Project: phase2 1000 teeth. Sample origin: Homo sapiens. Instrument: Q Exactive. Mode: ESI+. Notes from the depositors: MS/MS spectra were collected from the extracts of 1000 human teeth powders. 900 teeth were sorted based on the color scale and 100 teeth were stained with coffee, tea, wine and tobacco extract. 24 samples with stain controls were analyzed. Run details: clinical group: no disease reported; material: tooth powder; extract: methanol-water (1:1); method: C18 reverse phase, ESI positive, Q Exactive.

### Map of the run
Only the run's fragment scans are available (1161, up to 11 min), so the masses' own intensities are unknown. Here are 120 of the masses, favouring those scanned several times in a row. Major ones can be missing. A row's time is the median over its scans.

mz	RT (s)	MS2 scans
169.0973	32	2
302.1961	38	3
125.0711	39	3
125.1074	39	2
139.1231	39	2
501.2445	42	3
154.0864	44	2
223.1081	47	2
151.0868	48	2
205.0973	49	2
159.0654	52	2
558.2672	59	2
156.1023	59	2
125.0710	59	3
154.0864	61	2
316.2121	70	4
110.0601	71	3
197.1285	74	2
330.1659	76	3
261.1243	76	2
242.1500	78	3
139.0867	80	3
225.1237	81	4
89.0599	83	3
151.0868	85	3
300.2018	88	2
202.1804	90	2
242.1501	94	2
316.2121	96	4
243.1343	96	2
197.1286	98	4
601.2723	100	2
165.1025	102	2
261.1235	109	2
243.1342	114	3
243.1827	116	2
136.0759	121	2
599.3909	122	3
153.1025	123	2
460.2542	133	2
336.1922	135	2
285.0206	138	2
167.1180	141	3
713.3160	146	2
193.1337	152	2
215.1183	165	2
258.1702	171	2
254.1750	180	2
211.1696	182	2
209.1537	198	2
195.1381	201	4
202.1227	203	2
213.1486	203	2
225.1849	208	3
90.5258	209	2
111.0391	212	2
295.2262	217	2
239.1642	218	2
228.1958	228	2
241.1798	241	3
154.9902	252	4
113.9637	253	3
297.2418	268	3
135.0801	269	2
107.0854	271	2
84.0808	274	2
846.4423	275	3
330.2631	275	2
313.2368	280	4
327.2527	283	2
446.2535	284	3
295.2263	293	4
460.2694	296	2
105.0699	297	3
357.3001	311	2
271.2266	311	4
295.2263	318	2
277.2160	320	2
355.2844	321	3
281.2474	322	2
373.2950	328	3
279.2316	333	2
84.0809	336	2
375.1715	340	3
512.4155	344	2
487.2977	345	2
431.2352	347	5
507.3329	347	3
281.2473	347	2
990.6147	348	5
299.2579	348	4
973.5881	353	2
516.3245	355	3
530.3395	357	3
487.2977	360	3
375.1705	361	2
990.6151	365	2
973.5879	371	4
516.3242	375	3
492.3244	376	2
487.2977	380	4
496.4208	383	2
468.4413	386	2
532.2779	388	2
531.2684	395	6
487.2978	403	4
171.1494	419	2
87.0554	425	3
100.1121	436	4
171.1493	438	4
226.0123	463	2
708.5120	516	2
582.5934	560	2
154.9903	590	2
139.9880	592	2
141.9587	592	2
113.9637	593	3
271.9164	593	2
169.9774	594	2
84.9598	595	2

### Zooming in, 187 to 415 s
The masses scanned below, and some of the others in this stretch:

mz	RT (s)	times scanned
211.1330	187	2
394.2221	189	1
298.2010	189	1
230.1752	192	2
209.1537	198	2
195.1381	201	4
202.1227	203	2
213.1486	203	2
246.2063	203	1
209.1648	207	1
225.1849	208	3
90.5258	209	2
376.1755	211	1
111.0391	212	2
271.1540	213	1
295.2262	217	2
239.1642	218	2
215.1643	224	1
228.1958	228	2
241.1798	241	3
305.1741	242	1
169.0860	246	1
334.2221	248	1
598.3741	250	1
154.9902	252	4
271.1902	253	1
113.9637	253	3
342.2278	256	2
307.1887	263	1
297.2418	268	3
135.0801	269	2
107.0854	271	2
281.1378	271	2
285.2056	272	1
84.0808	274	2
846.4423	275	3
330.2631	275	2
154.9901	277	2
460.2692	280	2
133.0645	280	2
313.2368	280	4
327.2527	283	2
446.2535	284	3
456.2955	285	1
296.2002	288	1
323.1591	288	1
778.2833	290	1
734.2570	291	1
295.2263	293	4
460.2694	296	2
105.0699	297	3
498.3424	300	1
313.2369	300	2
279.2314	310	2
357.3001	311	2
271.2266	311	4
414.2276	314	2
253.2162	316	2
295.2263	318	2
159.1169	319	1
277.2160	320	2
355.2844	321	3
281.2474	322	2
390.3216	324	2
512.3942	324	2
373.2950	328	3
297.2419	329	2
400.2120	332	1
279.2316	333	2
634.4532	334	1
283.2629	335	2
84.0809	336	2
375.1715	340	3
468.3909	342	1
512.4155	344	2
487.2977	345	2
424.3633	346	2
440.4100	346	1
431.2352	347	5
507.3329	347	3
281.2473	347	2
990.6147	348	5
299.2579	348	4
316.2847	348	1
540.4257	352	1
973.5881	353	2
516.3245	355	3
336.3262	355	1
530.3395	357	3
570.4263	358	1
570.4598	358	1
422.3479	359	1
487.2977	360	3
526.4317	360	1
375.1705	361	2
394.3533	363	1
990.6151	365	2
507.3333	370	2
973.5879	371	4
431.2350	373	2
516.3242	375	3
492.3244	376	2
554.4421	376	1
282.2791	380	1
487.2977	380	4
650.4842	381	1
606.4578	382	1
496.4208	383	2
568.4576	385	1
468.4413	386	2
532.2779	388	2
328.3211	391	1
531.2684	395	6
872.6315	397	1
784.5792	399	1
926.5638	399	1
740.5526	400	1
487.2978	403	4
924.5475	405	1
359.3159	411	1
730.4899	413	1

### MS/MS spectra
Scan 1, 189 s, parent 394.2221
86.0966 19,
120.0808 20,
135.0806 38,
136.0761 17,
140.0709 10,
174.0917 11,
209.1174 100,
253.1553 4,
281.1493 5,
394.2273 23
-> Likely Bisphenol A bis(2,3-dihydroxypropyl) ether, CC(C)(c1ccc(OCC(O)CO)cc1)c1ccc(OCC(O)CO)cc1 (C21H28O6, [M+NH4]+). Class: Benzene and substituted derivatives.
Peak formulas, by exact mass: 394.2273: precursor; 209.1174: C12H17O3+ (C9H15NO3 lost); 174.0917: C11H12NO+; 135.0806: C9H11O+
Structure candidates for C21H28O6 [M+NH4]+, most likely first: Bisphenol A bis(2,3-dihydroxypropyl) ether, CC(C)(c1ccc(OCC(O)CO)cc1)c1ccc(OCC(O)CO)cc1 81%; CC(C)(c1ccccc1OCC(O)CO)c1ccccc1OCC(O)CO 3%; other 16%

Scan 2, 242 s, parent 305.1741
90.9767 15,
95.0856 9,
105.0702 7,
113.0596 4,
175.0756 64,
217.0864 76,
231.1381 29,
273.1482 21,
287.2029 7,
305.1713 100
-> Precursor loses CH4O to 273.1482. Ranked ion formulas (unconfirmed): C18H25O4+ 0.55. Under C18H25O4+: fragment formulas: 273.1482 C17H21O3+, 231.1381 C15H19O2+, 217.0864 C13H13O3+, 175.0756 C11H11O2+, 113.0596 C6H9O2+, 105.0702 C8H9+, 95.0856 C7H11+.

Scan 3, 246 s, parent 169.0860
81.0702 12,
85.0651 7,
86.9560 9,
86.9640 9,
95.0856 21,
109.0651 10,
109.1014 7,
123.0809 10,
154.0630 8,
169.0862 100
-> Likely formula C9H12O3 ([M+H]+, ion C9H13O3+).
Peak formulas, by exact mass: 169.0862: precursor; 154.0630: C8H10O3+•; 123.0809: C8H11O+ (CH2O2 lost); 109.0651: C7H9O+ (C2H4O2 lost); 95.0856: C7H11+ (C2H2O3 lost); 85.0651: C5H9O+ (C4H4O2 lost); 81.0702: C6H9+ (C3H4O3 lost)
Structure candidates for C9H12O3 [M+H]+, most likely first: 1,8-dimethyl-3-oxabicyclo[3.2.1]octane-2,4-dione, CC1C2CCC1(C)C(=O)OC2=O 5%; 6,6-dimethyl-3-oxabicyclo[3.2.1]octane-2,4-dione, CC1(C)CC2CC1C(=O)OC2=O 5%; methylhexahydrophthalic anhydride, CC12CCCCC1C(=O)OC2=O 4%; other 86%

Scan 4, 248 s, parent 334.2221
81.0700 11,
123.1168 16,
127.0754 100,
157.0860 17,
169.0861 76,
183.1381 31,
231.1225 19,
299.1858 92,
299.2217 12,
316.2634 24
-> Ion formula probably C16H32NO6+. This scan alone may not settle the call.
Peak formulas, by exact mass: 299.1858: C16H27O5+ (H2O + NH3 lost); 231.1225: C11H19O5+ (C5H13NO lost); 183.1381: C11H19O2+ (C5H13NO4 lost); 169.0861: C9H13O3+; 157.0860: C8H13O3+ (C8H19NO3 lost); 127.0754: C7H11O2+; 123.1168: C9H15+; 81.0700: C6H9+
Structure candidates for C16H28O6 [M+NH4]+, most likely first: 2,3,10,11-tetrahydropyrenophorol, CC1CCC(O)CCC(=O)OC(C)CCC(O)CCC(=O)O1 10%; other 90%

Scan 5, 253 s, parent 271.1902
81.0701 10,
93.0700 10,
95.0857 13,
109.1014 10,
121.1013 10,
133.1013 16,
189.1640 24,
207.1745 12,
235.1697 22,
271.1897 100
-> Likely formula C15H26O4 ([M+H]+, ion C15H27O4+).
Peak formulas, by exact mass: 271.1897: precursor; 235.1697: C15H23O2+ (2 H2O lost); 207.1745: C14H23O+ (CH2O2 + H2O lost); 189.1640: C14H21+; 133.1013: C10H13+; 121.1013: C9H13+ (C6H14O4 lost); 109.1014: C8H13+ (C7H14O4 lost); 95.0857: C7H11+ (C8H16O4 lost); 93.0700: C7H9+ (C8H18O4 lost); 81.0701: C6H9+ (C9H18O4 lost)

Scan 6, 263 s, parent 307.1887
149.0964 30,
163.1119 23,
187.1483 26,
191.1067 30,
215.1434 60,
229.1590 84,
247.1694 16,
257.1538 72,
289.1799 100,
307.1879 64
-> By mass alone: 163.1119 C11H15O+. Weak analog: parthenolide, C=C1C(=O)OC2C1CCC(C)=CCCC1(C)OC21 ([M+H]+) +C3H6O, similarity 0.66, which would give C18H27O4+.

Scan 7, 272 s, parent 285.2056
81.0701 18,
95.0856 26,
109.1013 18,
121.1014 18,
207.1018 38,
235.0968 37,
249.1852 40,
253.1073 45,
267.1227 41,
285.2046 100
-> Composition C16H29O4+; not identified further.
Peak formulas, by exact mass: 285.2046: precursor; 249.1852: C16H25O2+ (2 H2O lost); 121.1014: C9H13+ (C7H16O4 lost); 109.1013: C8H13+ (C8H16O4 lost); 95.0856: C7H11+ (C9H18O4 lost); 81.0701: C6H9+

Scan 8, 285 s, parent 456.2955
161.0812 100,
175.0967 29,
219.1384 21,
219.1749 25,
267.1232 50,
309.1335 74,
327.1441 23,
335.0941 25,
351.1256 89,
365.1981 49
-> Likely formula C24H38O7 ([M+NH4]+, ion C24H42NO7+).
Peak formulas, by exact mass: 327.1441: C16H23O7+ (C8H19N lost); 267.1232: C14H19O5+ (C10H23NO2 lost); 219.1749: C15H23O+; 219.1384: C14H19O2+; 175.0967: C8H15O4+; 161.0812: C7H13O4+
Structure candidates for C24H38O7 [M+NH4]+, most likely first: CC(=O)OCC(CO)(CO)COC(=O)CCc1cc(C(C)(C)C)c(O)c(C(C)(C)C)c1 (in silico) 20%; other 80%

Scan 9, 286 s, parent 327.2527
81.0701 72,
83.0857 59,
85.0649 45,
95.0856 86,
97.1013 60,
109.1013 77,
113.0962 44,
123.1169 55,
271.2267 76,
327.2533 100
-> By mass alone: 123.1169 C9H15+, 109.1013 C8H13+, 97.1013 C7H13+, 95.0856 C7H11+, 85.0649 C5H9O+, 83.0857 C6H11+, 81.0701 C6H9+.

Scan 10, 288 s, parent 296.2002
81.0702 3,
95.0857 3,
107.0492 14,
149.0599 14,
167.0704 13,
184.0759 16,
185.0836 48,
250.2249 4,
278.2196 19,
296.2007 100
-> By mass alone: 107.0492 C7H7O+, 95.0857 C7H11+, 81.0702 C6H9+.

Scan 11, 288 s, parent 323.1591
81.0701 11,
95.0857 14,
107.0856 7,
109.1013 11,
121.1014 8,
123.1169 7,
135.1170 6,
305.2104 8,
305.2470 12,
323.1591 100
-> By mass alone: 135.1170 C10H15+, 123.1169 C9H15+, 121.1014 C9H13+, 109.1013 C8H13+, 107.0856 C8H11+, 95.0857 C7H11+, 81.0701 C6H9+.

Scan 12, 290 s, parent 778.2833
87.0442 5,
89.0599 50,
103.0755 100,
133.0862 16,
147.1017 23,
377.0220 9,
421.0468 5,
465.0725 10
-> By mass alone: 147.1017 C7H15O3+, 133.0862 C6H13O3+, 103.0755 C5H11O2+, 89.0599 C4H9O2+.

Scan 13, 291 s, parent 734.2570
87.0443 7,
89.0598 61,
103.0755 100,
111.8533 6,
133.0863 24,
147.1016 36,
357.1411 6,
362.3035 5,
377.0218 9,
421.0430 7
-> By mass alone: 133.0863 C6H13O3+, 103.0755 C5H11O2+, 89.0598 C4H9O2+, 87.0443 C4H7O2+. Ranked ion formulas (unconfirmed): C40H41NNaO11+ 0.09.

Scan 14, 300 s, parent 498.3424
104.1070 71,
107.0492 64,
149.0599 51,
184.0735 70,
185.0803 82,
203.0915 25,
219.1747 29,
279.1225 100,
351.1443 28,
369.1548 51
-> Ranked ion formulas (unconfirmed): C27H48NO7+ 0.70. Top candidate: [M+H]+ of C27H47NO7. Under C27H48NO7+: peaks explained: 219.1747 C15H23O+, 203.0915 C9H15O5+, 185.0803 C9H13O4+, 149.0599 C9H9O2+, 107.0492 C7H7O+, 104.1070 C5H14NO+.

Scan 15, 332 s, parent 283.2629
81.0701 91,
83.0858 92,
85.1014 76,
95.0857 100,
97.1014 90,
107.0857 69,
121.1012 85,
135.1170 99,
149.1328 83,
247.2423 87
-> Composition C18H35O2+; not identified further.
Peak formulas, by exact mass: 247.2423: C18H31+ (2 H2O lost); 149.1328: C11H17+; 135.1170: C10H15+; 121.1012: C9H13+; 107.0857: C8H11+; 97.1014: C7H13+ (C11H22O2 lost); 95.0857: C7H11+ (C11H24O2 lost); 85.1014: C6H13+ (C12H22O2 lost); 83.0858: C6H11+; 81.0701: C6H9+

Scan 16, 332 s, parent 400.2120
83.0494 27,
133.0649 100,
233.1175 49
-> Likely formula C23H26O5 ([M+NH4]+, ion C23H30NO5+).
Peak formulas, by exact mass: 233.1175: C14H17O3+ (C9H13NO2 lost); 133.0649: C9H9O+; 83.0494: C5H7O+

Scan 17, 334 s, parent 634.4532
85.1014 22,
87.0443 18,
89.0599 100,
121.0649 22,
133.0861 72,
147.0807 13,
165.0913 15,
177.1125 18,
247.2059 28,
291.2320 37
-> [M+NH4]+ of Nonoxynol-9 (C33H60O10); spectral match. CCCCCCCCCc1ccc(OCCOCCOCCOCCOCCOCCOCCOCCOCCO)cc1 Isomers are not excluded.
Peak formulas, by exact mass: 291.2320: C19H31O2+; 247.2059: C17H27O+; 177.1125: C8H17O4+; 165.0913: C10H13O2+; 147.0807: C10H11O+; 133.0861: C6H13O3+; 121.0649: C8H9O+; 89.0599: C4H9O2+; 87.0443: C4H7O2+; 85.1014: C6H13+

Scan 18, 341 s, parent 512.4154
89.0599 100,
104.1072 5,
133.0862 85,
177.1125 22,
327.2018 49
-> Likely formula C26H54O8 ([M+NH4]+, ion C26H58NO8+).
Peak formulas, by exact mass: 327.2018: C14H31O8+ (C12H27N lost); 177.1125: C8H17O4+; 133.0862: C6H13O3+; 89.0599: C4H9O2+

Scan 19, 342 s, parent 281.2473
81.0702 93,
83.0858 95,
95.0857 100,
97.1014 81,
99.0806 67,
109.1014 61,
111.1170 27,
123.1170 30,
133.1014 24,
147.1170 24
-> Composition C18H33O2+; not identified further. Class: Fatty Acyls.
Peak formulas, by exact mass: 147.1170: C11H15+; 133.1014: C10H13+; 123.1170: C9H15+ (C9H18O2 lost); 111.1170: C8H15+ (C10H18O2 lost); 109.1014: C8H13+ (C10H20O2 lost); 99.0806: C6H11O+ (C12H22O lost); 97.1014: C7H13+ (C11H20O2 lost); 95.0857: C7H11+ (C11H22O2 lost); 83.0858: C6H11+ (C12H22O2 lost); 81.0702: C6H9+

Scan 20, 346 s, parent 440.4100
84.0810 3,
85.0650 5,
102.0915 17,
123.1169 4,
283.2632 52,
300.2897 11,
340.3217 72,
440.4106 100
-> Likely formula C27H53NO3 ([M+H]+, ion C27H54NO3+).
Peak formulas, by exact mass: 440.4106: precursor; 340.3217: C21H42NO2+ (C6H12O lost); 300.2897: C18H38NO2+ (C9H16O lost); 283.2632: C18H35O2+ (C9H19NO lost); 123.1169: C9H15+; 102.0915: C5H12NO+; 85.0650: C5H9O+; 84.0810: C5H10N+
Structure candidates for C27H53NO3 [M+H]+, most likely first: CCCCCCCCCCCCCCCC(=O)OCCN1C(C)(C)CC(O)CC1(C)C (in silico) 20%; other 80%

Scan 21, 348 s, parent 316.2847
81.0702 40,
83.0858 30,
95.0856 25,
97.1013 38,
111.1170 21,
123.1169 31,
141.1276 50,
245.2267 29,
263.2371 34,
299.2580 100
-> Composition C18H38NO3+; not identified further.
Peak formulas, by exact mass: 299.2580: C18H35O3+ (NH3 lost); 263.2371: C18H31O+ (2 H2O + NH3 lost); 245.2267: C18H29+; 141.1276: C9H17O+ (C9H21NO2 lost); 123.1169: C9H15+; 111.1170: C8H15+; 97.1013: C7H13+; 95.0856: C7H11+; 83.0858: C6H11+; 81.0702: C6H9+

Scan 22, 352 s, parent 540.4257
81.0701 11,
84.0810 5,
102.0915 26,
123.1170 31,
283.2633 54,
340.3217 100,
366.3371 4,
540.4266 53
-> Composition C31H58NO6+; not identified further.
Peak formulas, by exact mass: 540.4266: precursor; 366.3371: C23H44NO2+ (C8H14O4 lost); 340.3217: C21H42NO2+; 283.2633: C18H35O2+; 123.1170: C9H15+; 102.0915: C5H12NO+; 84.0810: C5H10N+; 81.0701: C6H9+

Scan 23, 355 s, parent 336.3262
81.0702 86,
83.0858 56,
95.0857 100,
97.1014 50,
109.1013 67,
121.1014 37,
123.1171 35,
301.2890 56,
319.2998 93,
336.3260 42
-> Likely formula C22H41NO ([M+H]+, ion C22H42NO+).
Peak formulas, by exact mass: 336.3260: precursor; 319.2998: C22H39O+ (NH3 lost); 301.2890: C22H37+ (H2O + NH3 lost); 123.1171: C9H15+; 121.1014: C9H13+; 109.1013: C8H13+; 97.1014: C7H13+; 95.0857: C7H11+; 83.0858: C6H11+; 81.0702: C6H9+

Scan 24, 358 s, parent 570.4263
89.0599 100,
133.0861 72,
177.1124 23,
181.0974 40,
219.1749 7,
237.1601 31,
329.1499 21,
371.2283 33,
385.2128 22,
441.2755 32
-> C34H52N2O4, seen as [M+NH4]+; assigned to Antioxidant 1024, CC(C)(C)c1cc(CCC(=O)NNC(=O)CCc2cc(C(C)(C)C)c(O)c(C(C)(C)C)c2)cc(C(C)(C)C)c1O.
Peak formulas, by exact mass: 441.2755: C26H37N2O4+ (C8H19N lost); 385.2128: C22H29N2O4+ (C12H27N lost); 329.1499: C18H21N2O4+; 237.1601: C13H21N2O2+; 219.1749: C15H23O+; 181.0974: C9H13N2O2+
Structure candidates for C34H52N2O4 [M+NH4]+, most likely first: Antioxidant 1024, CC(C)(C)c1cc(CCC(=O)NNC(=O)CCc2cc(C(C)(C)C)c(O)c(C(C)(C)C)c2)cc(C(C)(C)C)c1O 92%; other 8%

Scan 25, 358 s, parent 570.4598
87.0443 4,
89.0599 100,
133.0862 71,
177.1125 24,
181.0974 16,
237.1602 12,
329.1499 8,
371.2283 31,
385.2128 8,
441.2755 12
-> Likely formula C29H60O9 ([M+NH4]+, ion C29H64NO9+).
Peak formulas, by exact mass: 371.2283: C16H35O9+ (C13H29N lost); 177.1125: C8H17O4+; 133.0862: C6H13O3+; 89.0599: C4H9O2+; 87.0443: C4H7O2+
Structure candidates for C29H60O9 [M+NH4]+, most likely first: CCCCCCCCCCCC(C)OCCOCCOCCOCCOCCOCCOCCOCCO 26%; CCCCCCCCCCCCCOCCOCCOCCOCCOCCOCCOCCOCCO 14%; CCCCCCCCCCC(CC)OCCOCCOCCOCCOCCOCCOCCOCCO (in silico) 4%; CCCCCCC(CCCCCC)OCCOCCOCCOCCOCCOCCOCCOCCO (in silico) 3%; other 53%

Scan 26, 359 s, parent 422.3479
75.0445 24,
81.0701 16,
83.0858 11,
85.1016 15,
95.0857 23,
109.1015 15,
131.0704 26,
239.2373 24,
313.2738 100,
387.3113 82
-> Likely formula C22H44O6 ([M+NH4]+, ion C22H48NO6+).
Peak formulas, by exact mass: 387.3113: C22H43O5+ (H2O + NH3 lost); 313.2738: C19H37O3+; 131.0704: C6H11O3+; 109.1015: C8H13+; 95.0857: C7H11+; 85.1016: C6H13+; 83.0858: C6H11+; 81.0701: C6H9+; 75.0445: C3H7O2+
Structure candidates for C22H44O6 [M+NH4]+, most likely first: [3-(2,3-dihydroxypropoxy)-2-hydroxypropyl] hexadecanoate, CCCCCCCCCCCCCCCC(=O)OCC(O)COCC(O)CO 44%; CC(C)CCCCCCCCCCCCC(=O)OCC(O)COCC(O)CO 5%; [2-(2,3-dihydroxypropoxy)-3-hydroxypropyl] hexadecanoate, CCCCCCCCCCCCCCCC(=O)OCC(CO)OCC(O)CO 4%; CCCCCCCCCCCCCCCC(=O)OC(CO)COCC(O)CO (in silico) 3%; other 44%

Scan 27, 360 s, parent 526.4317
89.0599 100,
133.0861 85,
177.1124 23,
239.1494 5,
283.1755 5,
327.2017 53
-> Likely formula C27H56O8 ([M+NH4]+, ion C27H60NO8+).
Peak formulas, by exact mass: 327.2017: C14H31O8+ (C13H29N lost); 283.1755: C12H27O7+; 239.1494: C10H23O6+
Structure candidates for C27H56O8 [M+NH4]+, most likely first: CCCCCCCCCCCCCOCCOCCOCCOCCOCCOCCOCCO 19%; CCCCCCCCCCCC(C)OCCOCCOCCOCCOCCOCCOCCO (in silico) 10%; other 71%

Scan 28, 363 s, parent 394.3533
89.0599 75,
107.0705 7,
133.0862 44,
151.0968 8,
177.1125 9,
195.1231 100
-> Likely formula C21H44O5 ([M+NH4]+, ion C21H48NO5+).
Peak formulas, by exact mass: 195.1231: C8H19O5+ (C13H29N lost); 151.0968: C6H15O4+; 107.0705: C4H11O3+
Structure candidates for C21H44O5 [M+NH4]+, most likely first: 2-[2-[2-(2-tridecoxyethoxy)ethoxy]ethoxy]ethanol, CCCCCCCCCCCCCOCCOCCOCCOCCO 13%; 2-[2-[2-(2-tridecan-7-yloxyethoxy)ethoxy]ethoxy]ethanol, CCCCCCC(CCCCCC)OCCOCCOCCOCCO 6%; CCCCCCCCCCCC(C)OCCOCCOCCOCCO (in silico) 4%; other 77%

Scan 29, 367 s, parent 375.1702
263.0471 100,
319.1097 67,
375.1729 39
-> Ion formula probably C21H28O4P+.
Peak formulas, by exact mass: 375.1729: precursor; 319.1097: C17H20O4P+ (C4H8 lost); 263.0471: C13H12O4P+ (C8H16 lost)
Structure candidates for C21H27O4P [M+H]+, most likely first: CCCCOP(=O)(OCCCC)Oc1cccc2c1Cc1ccccc1-2 (in silico) 11%; CC(C)(C)c1ccc2c(c1)Cc1cc(C(C)(C)C)ccc1OP(=O)(O)O2 5%; other 84%

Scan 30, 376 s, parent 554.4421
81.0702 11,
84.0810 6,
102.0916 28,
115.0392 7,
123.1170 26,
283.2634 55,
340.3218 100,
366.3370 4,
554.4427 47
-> Composition C32H60NO6+; not identified further.
Peak formulas, by exact mass: 554.4427: precursor; 366.3370: C23H44NO2+ (C9H16O4 lost); 340.3218: C21H42NO2+; 283.2634: C18H35O2+; 123.1170: C9H15+; 115.0392: C5H7O3+; 102.0916: C5H12NO+; 84.0810: C5H10N+; 81.0702: C6H9+

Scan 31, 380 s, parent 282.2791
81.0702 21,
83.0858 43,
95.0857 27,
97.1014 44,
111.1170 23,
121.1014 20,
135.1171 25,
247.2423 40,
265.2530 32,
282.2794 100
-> Lipid FA 18:1 amide (C18H35NO, [M+H]+), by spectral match.
Peak formulas, by exact mass: 282.2794: precursor; 265.2530: C18H33O+ (NH3 lost); 247.2423: C18H31+ (H2O + NH3 lost); 135.1171: C10H15+; 121.1014: C9H13+; 111.1170: C8H15+ (C10H21NO lost); 97.1014: C7H13+ (C11H23NO lost); 95.0857: C7H11+ (C11H25NO lost); 83.0858: C6H11+ (C12H25NO lost); 81.0702: C6H9+

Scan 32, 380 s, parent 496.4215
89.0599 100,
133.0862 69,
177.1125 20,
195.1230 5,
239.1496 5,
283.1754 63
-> Likely formula C26H54O7 ([M+NH4]+, ion C26H58NO7+).
Peak formulas, by exact mass: 283.1754: C12H27O7+; 239.1496: C10H23O6+; 195.1230: C8H19O5+

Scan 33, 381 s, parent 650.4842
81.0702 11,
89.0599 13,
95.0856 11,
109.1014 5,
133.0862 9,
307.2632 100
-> Likely formula C34H64O10 ([M+NH4]+, ion C34H68NO10+).
Peak formulas, by exact mass: 307.2632: C20H35O2+; 109.1014: C8H13+; 95.0856: C7H11+; 81.0702: C6H9+
Structure candidates for C34H64O10 [M+NH4]+, most likely first: CCCCCC=CCC=CCCCCCCCC(=O)OCCOCCOCCOCCOCCOCCOCCOCCO (in silico) 19%; other 81%

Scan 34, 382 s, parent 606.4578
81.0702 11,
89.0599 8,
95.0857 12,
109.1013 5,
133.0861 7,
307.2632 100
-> Likely formula C32H60O9 ([M+NH4]+, ion C32H64NO9+). Class: Fatty Acyls.
Peak formulas, by exact mass: 307.2632: C20H35O2+; 109.1013: C8H13+; 95.0857: C7H11+; 81.0702: C6H9+
Structure candidates for C32H60O9 [M+NH4]+, most likely first: CCCCCC=CCC=CCCCCCCCC(=O)OCCOCCOCCOCCOCCOCCOCCO (in silico) 18%; other 82%

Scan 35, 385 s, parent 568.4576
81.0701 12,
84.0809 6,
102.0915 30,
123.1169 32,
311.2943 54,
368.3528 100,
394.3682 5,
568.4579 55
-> Composition C33H62NO6+; not identified further.
Peak formulas, by exact mass: 568.4579: precursor; 394.3682: C25H48NO2+ (C8H14O4 lost); 368.3528: C23H46NO2+; 311.2943: C20H39O2+; 123.1169: C9H15+; 102.0915: C5H12NO+; 84.0809: C5H10N+; 81.0701: C6H9+

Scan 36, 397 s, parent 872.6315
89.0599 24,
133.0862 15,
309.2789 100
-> Likely formula C44H86O15 ([M+NH4]+, ion C44H90NO15+).
Peak formulas, by exact mass: 309.2789: C20H37O2+; 133.0862: C6H13O3+; 89.0599: C4H9O2+
Structure candidates for C44H86O15 [M+NH4]+, most likely first: CCCCCCCCC=CCCCCCCCC(=O)OCCOCCOCCOCCOCCOCCOCCOCCOCCOCCOCCOCCOCCO (in silico) 20%; other 80%

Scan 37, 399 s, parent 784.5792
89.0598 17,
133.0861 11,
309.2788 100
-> Likely formula C40H78O13 ([M+NH4]+, ion C40H82NO13+).
Peak formulas, by exact mass: 309.2788: C20H37O2+; 133.0861: C6H13O3+; 89.0598: C4H9O2+
Structure candidates for C40H78O13 [M+NH4]+, most likely first: CCCCCCCCC=CCCCCCCCC(=O)OCCOCCOCCOCCOCCOCCOCCOCCOCCOCCOCCO (in silico) 20%; other 80%

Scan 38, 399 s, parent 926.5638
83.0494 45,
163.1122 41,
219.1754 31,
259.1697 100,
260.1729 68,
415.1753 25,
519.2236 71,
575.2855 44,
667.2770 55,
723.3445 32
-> By mass alone: 163.1122 C11H15O+, 83.0494 C5H7O+.

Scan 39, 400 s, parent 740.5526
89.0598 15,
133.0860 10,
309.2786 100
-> Likely formula C38H74O12 ([M+NH4]+, ion C38H78NO12+). Class: Fatty Acyls.
Peak formulas, by exact mass: 309.2786: C20H37O2+; 133.0860: C6H13O3+; 89.0598: C4H9O2+
Structure candidates for C38H74O12 [M+NH4]+, most likely first: CCCCCCCCC=CCCCCCCCC(=O)OCCOCCOCCOCCOCCOCCOCCOCCOCCOCCO (in silico) 22%; other 78%

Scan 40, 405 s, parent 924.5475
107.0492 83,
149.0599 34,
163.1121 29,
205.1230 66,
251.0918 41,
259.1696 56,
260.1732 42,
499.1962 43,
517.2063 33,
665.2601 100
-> By mass alone: 163.1121 C11H15O+.

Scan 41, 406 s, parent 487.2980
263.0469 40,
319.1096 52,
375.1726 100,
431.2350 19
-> [M+H]+ of C29H43O4P; best candidate, uncertain: CC(C)(C)c1cc2c(c(C(C)(C)C)c1)OP(=O)(O)Oc1c(cc(C(C)(C)C)cc1C(C)(C)C)C2.
Peak formulas, by exact mass: 431.2350: C25H36O4P+ (C4H8 lost); 375.1726: C21H28O4P+ (C8H16 lost); 319.1096: C17H20O4P+ (C12H24 lost); 263.0469: C13H12O4P+
Structure candidates for C29H43O4P [M+H]+, most likely first: CC(C)(C)c1cc2c(c(C(C)(C)C)c1)OP(=O)(O)Oc1c(cc(C(C)(C)C)cc1C(C)(C)C)C2 54%; CC(C)(C)c1ccc2c(C(C)(C)C)c1Cc1c(C(C)(C)C)ccc(c1C(C)(C)C)OP(=O)(O)O2 4%; COP1(=O)Oc2c(cc(C(C)(C)C)cc2C(C)(C)C)-c2cc(C(C)(C)C)cc(C(C)(C)C)c2O1 4%; CC(C)(C)c1cc2c(c(C(C)(C)C)c1)Cc1c(cc(C(C)(C)C)cc1C(C)(C)C)OP(=O)(O)O2 4%; other 34%

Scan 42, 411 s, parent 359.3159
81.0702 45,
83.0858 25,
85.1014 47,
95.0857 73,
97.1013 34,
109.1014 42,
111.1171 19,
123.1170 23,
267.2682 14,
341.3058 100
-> [M+H]+ of C21H42O4. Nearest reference: MG 18:0; the fit is partial. The spectrum gives chain length, not branching or attachment site.
Peak formulas, by exact mass: 341.3058: C21H41O3+ (H2O lost); 267.2682: C18H35O+ (C3H8O3 lost); 123.1170: C9H15+; 111.1171: C8H15+; 109.1014: C8H13+; 97.1013: C7H13+; 95.0857: C7H11+; 85.1014: C6H13+; 83.0858: C6H11+; 81.0702: C6H9+

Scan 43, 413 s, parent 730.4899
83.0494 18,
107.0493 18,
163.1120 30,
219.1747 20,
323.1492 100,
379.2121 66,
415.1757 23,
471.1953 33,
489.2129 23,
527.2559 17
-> Likely formula C42H64O9 ([M+NH4]+, ion C42H68NO9+). Class: Benzene and substituted derivatives.
Peak formulas, by exact mass: 489.2129: C26H33O9+; 415.1757: C23H27O7+; 379.2121: C21H31O6+; 323.1492: C17H23O6+; 219.1747: C15H23O+; 163.1120: C11H15O+; 107.0493: C7H7O+; 83.0494: C5H7O+
Structure candidates for C42H64O9 [M+NH4]+, most likely first: CCC(=O)OCC(CO)(COC(=O)CCc1cc(C(C)(C)C)c(O)c(C(C)(C)C)c1)COC(=O)CCc1cc(C(C)(C)C)c(O)c(C(C)(C)C)c1 (in silico) 12%; CC(C)(C)c1cc(CCC(=O)OCC(CO)(COCC2CO2)COC(=O)CCc2cc(C(C)(C)C)c(O)c(C(C)(C)C)c2)cc(C(C)(C)C)c1O (in silico) 8%; other 80%

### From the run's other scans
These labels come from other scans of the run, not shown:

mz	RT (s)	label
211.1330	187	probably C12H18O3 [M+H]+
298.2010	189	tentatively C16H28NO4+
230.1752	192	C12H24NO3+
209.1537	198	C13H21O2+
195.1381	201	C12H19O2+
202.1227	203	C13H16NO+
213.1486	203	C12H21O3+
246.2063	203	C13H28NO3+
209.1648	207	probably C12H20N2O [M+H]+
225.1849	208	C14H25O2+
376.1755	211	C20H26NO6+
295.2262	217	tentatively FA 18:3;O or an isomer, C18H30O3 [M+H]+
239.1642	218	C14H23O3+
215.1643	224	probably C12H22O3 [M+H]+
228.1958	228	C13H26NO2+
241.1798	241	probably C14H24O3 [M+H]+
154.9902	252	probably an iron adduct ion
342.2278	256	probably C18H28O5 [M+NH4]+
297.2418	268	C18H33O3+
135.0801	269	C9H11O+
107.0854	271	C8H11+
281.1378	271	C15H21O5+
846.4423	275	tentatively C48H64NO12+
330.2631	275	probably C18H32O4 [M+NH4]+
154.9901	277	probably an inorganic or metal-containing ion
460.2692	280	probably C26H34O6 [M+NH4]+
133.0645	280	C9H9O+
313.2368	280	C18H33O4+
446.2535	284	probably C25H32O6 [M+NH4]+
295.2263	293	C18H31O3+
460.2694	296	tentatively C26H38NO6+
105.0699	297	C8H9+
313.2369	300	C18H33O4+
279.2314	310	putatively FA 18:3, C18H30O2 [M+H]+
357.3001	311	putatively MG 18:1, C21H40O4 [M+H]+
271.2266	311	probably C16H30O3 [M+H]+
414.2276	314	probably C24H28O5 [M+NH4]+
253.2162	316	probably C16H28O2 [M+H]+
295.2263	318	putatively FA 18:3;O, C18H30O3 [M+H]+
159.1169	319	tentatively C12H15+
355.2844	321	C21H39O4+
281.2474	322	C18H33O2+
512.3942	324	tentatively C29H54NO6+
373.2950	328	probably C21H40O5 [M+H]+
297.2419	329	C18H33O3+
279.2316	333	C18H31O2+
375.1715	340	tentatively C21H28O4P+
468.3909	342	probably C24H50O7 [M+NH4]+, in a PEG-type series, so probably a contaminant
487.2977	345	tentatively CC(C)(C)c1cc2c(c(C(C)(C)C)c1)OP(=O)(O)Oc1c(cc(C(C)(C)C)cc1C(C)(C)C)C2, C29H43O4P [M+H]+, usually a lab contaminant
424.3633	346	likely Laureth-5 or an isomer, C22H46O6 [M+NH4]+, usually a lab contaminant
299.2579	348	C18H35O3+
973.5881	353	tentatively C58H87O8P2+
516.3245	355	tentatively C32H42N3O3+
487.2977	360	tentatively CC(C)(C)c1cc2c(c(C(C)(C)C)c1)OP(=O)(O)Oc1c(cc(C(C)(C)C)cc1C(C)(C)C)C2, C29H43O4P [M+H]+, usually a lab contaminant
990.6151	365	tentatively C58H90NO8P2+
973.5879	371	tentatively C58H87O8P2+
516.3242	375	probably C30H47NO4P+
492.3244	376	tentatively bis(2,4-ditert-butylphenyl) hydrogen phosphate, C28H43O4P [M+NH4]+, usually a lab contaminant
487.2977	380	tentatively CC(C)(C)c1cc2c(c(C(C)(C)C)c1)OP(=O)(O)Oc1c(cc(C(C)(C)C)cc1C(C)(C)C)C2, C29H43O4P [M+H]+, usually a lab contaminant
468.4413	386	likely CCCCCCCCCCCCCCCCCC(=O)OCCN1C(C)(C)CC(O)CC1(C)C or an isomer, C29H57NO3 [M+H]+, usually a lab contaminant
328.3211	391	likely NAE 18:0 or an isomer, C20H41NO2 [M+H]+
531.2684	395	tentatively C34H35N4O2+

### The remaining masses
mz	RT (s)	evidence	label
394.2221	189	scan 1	likely Bisphenol A bis(2,3-dihydroxypropyl) ether, C21H28O6 [M+NH4]+, usually a lab contaminant
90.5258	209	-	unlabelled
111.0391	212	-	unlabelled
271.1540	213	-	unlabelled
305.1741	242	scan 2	unlabelled
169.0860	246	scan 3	probably C9H12O3 [M+H]+
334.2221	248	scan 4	tentatively C16H32NO6+
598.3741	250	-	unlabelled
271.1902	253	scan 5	probably C15H26O4 [M+H]+
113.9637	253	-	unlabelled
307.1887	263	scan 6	unlabelled
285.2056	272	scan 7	C16H29O4+
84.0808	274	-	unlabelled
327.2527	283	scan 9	unlabelled
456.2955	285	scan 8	probably C24H38O7 [M+NH4]+
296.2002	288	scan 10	unlabelled
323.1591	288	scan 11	unlabelled
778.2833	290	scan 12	unlabelled
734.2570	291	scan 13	unlabelled
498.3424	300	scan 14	unlabelled
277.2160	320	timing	probably [M+H-H2O]+ of the molecule that gives 295.2263 (putatively FA 18:3;O)
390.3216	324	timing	probably [M+NH4]+ of the molecule that gives 373.2950 (C21H40O5)
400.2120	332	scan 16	probably C23H26O5 [M+NH4]+
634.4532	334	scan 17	putatively Nonoxynol-9, C33H60O10 [M+NH4]+, usually a lab contaminant
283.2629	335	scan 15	C18H35O2+
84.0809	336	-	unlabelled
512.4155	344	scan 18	probably C26H54O8 [M+NH4]+, in a PEG-type series, so probably a contaminant
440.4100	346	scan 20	probably C27H53NO3 [M+H]+
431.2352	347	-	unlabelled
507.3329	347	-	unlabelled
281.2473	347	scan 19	C18H33O2+
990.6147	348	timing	probably [2M+NH4]+ of the molecule that gives 487.2977 (C29H43O4P), usually a lab contaminant
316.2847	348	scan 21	C18H38NO3+
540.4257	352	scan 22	C31H58NO6+
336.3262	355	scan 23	probably C22H41NO [M+H]+
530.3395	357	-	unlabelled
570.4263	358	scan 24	Antioxidant 1024, C34H52N2O4 [M+NH4]+, usually a lab contaminant
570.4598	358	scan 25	probably C29H60O9 [M+NH4]+, in a PEG-type series, so probably a contaminant
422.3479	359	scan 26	probably C22H44O6 [M+NH4]+
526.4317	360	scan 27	probably C27H56O8 [M+NH4]+, in a PEG-type series, so probably a contaminant
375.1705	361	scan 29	tentatively C21H28O4P+
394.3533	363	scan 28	probably C21H44O5 [M+NH4]+, in a PEG-type series, so probably a contaminant
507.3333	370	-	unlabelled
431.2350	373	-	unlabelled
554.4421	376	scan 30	C32H60NO6+
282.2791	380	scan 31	putatively FA 18:1 amide, C18H35NO [M+H]+, usually a lab contaminant
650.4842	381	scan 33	probably C34H64O10 [M+NH4]+
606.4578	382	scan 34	probably C32H60O9 [M+NH4]+
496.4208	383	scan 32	probably C26H54O7 [M+NH4]+, in a PEG-type series, so probably a contaminant
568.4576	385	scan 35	C33H62NO6+
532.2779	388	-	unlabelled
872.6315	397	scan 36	probably C44H86O15 [M+NH4]+
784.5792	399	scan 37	probably C40H78O13 [M+NH4]+
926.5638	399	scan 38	unlabelled
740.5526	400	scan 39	probably C38H74O12 [M+NH4]+
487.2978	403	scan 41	tentatively CC(C)(C)c1cc2c(c(C(C)(C)C)c1)OP(=O)(O)Oc1c(cc(C(C)(C)C)cc1C(C)(C)C)C2, C29H43O4P [M+H]+, usually a lab contaminant
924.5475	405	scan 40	unlabelled
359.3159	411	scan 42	tentatively MG 18:0 or an isomer, C21H42O4 [M+H]+
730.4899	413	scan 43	probably C42H64O9 [M+NH4]+

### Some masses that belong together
- At 318 s, 2 masses probably come from one molecule, putatively FA 18:3;O (C18H30O3): 295.2263 [M+H]+ and 277.2160 [M+H-H2O]+.
- At 328 s, 2 masses probably come from one molecule, C21H40O5: 373.2950 [M+H]+ and 390.3216 [M+NH4]+.
- At 345 s, 2 masses probably come from one molecule, tentatively CC(C)(C)c1cc2c(c(C(C)(C)C)c1)OP(=O)(O)Oc1c(cc(C(C)(C)C)cc1C(C)(C)C)C2 (C29H43O4P), usually a lab contaminant: 487.2977 [M+H]+ and 990.6147 [2M+NH4]+.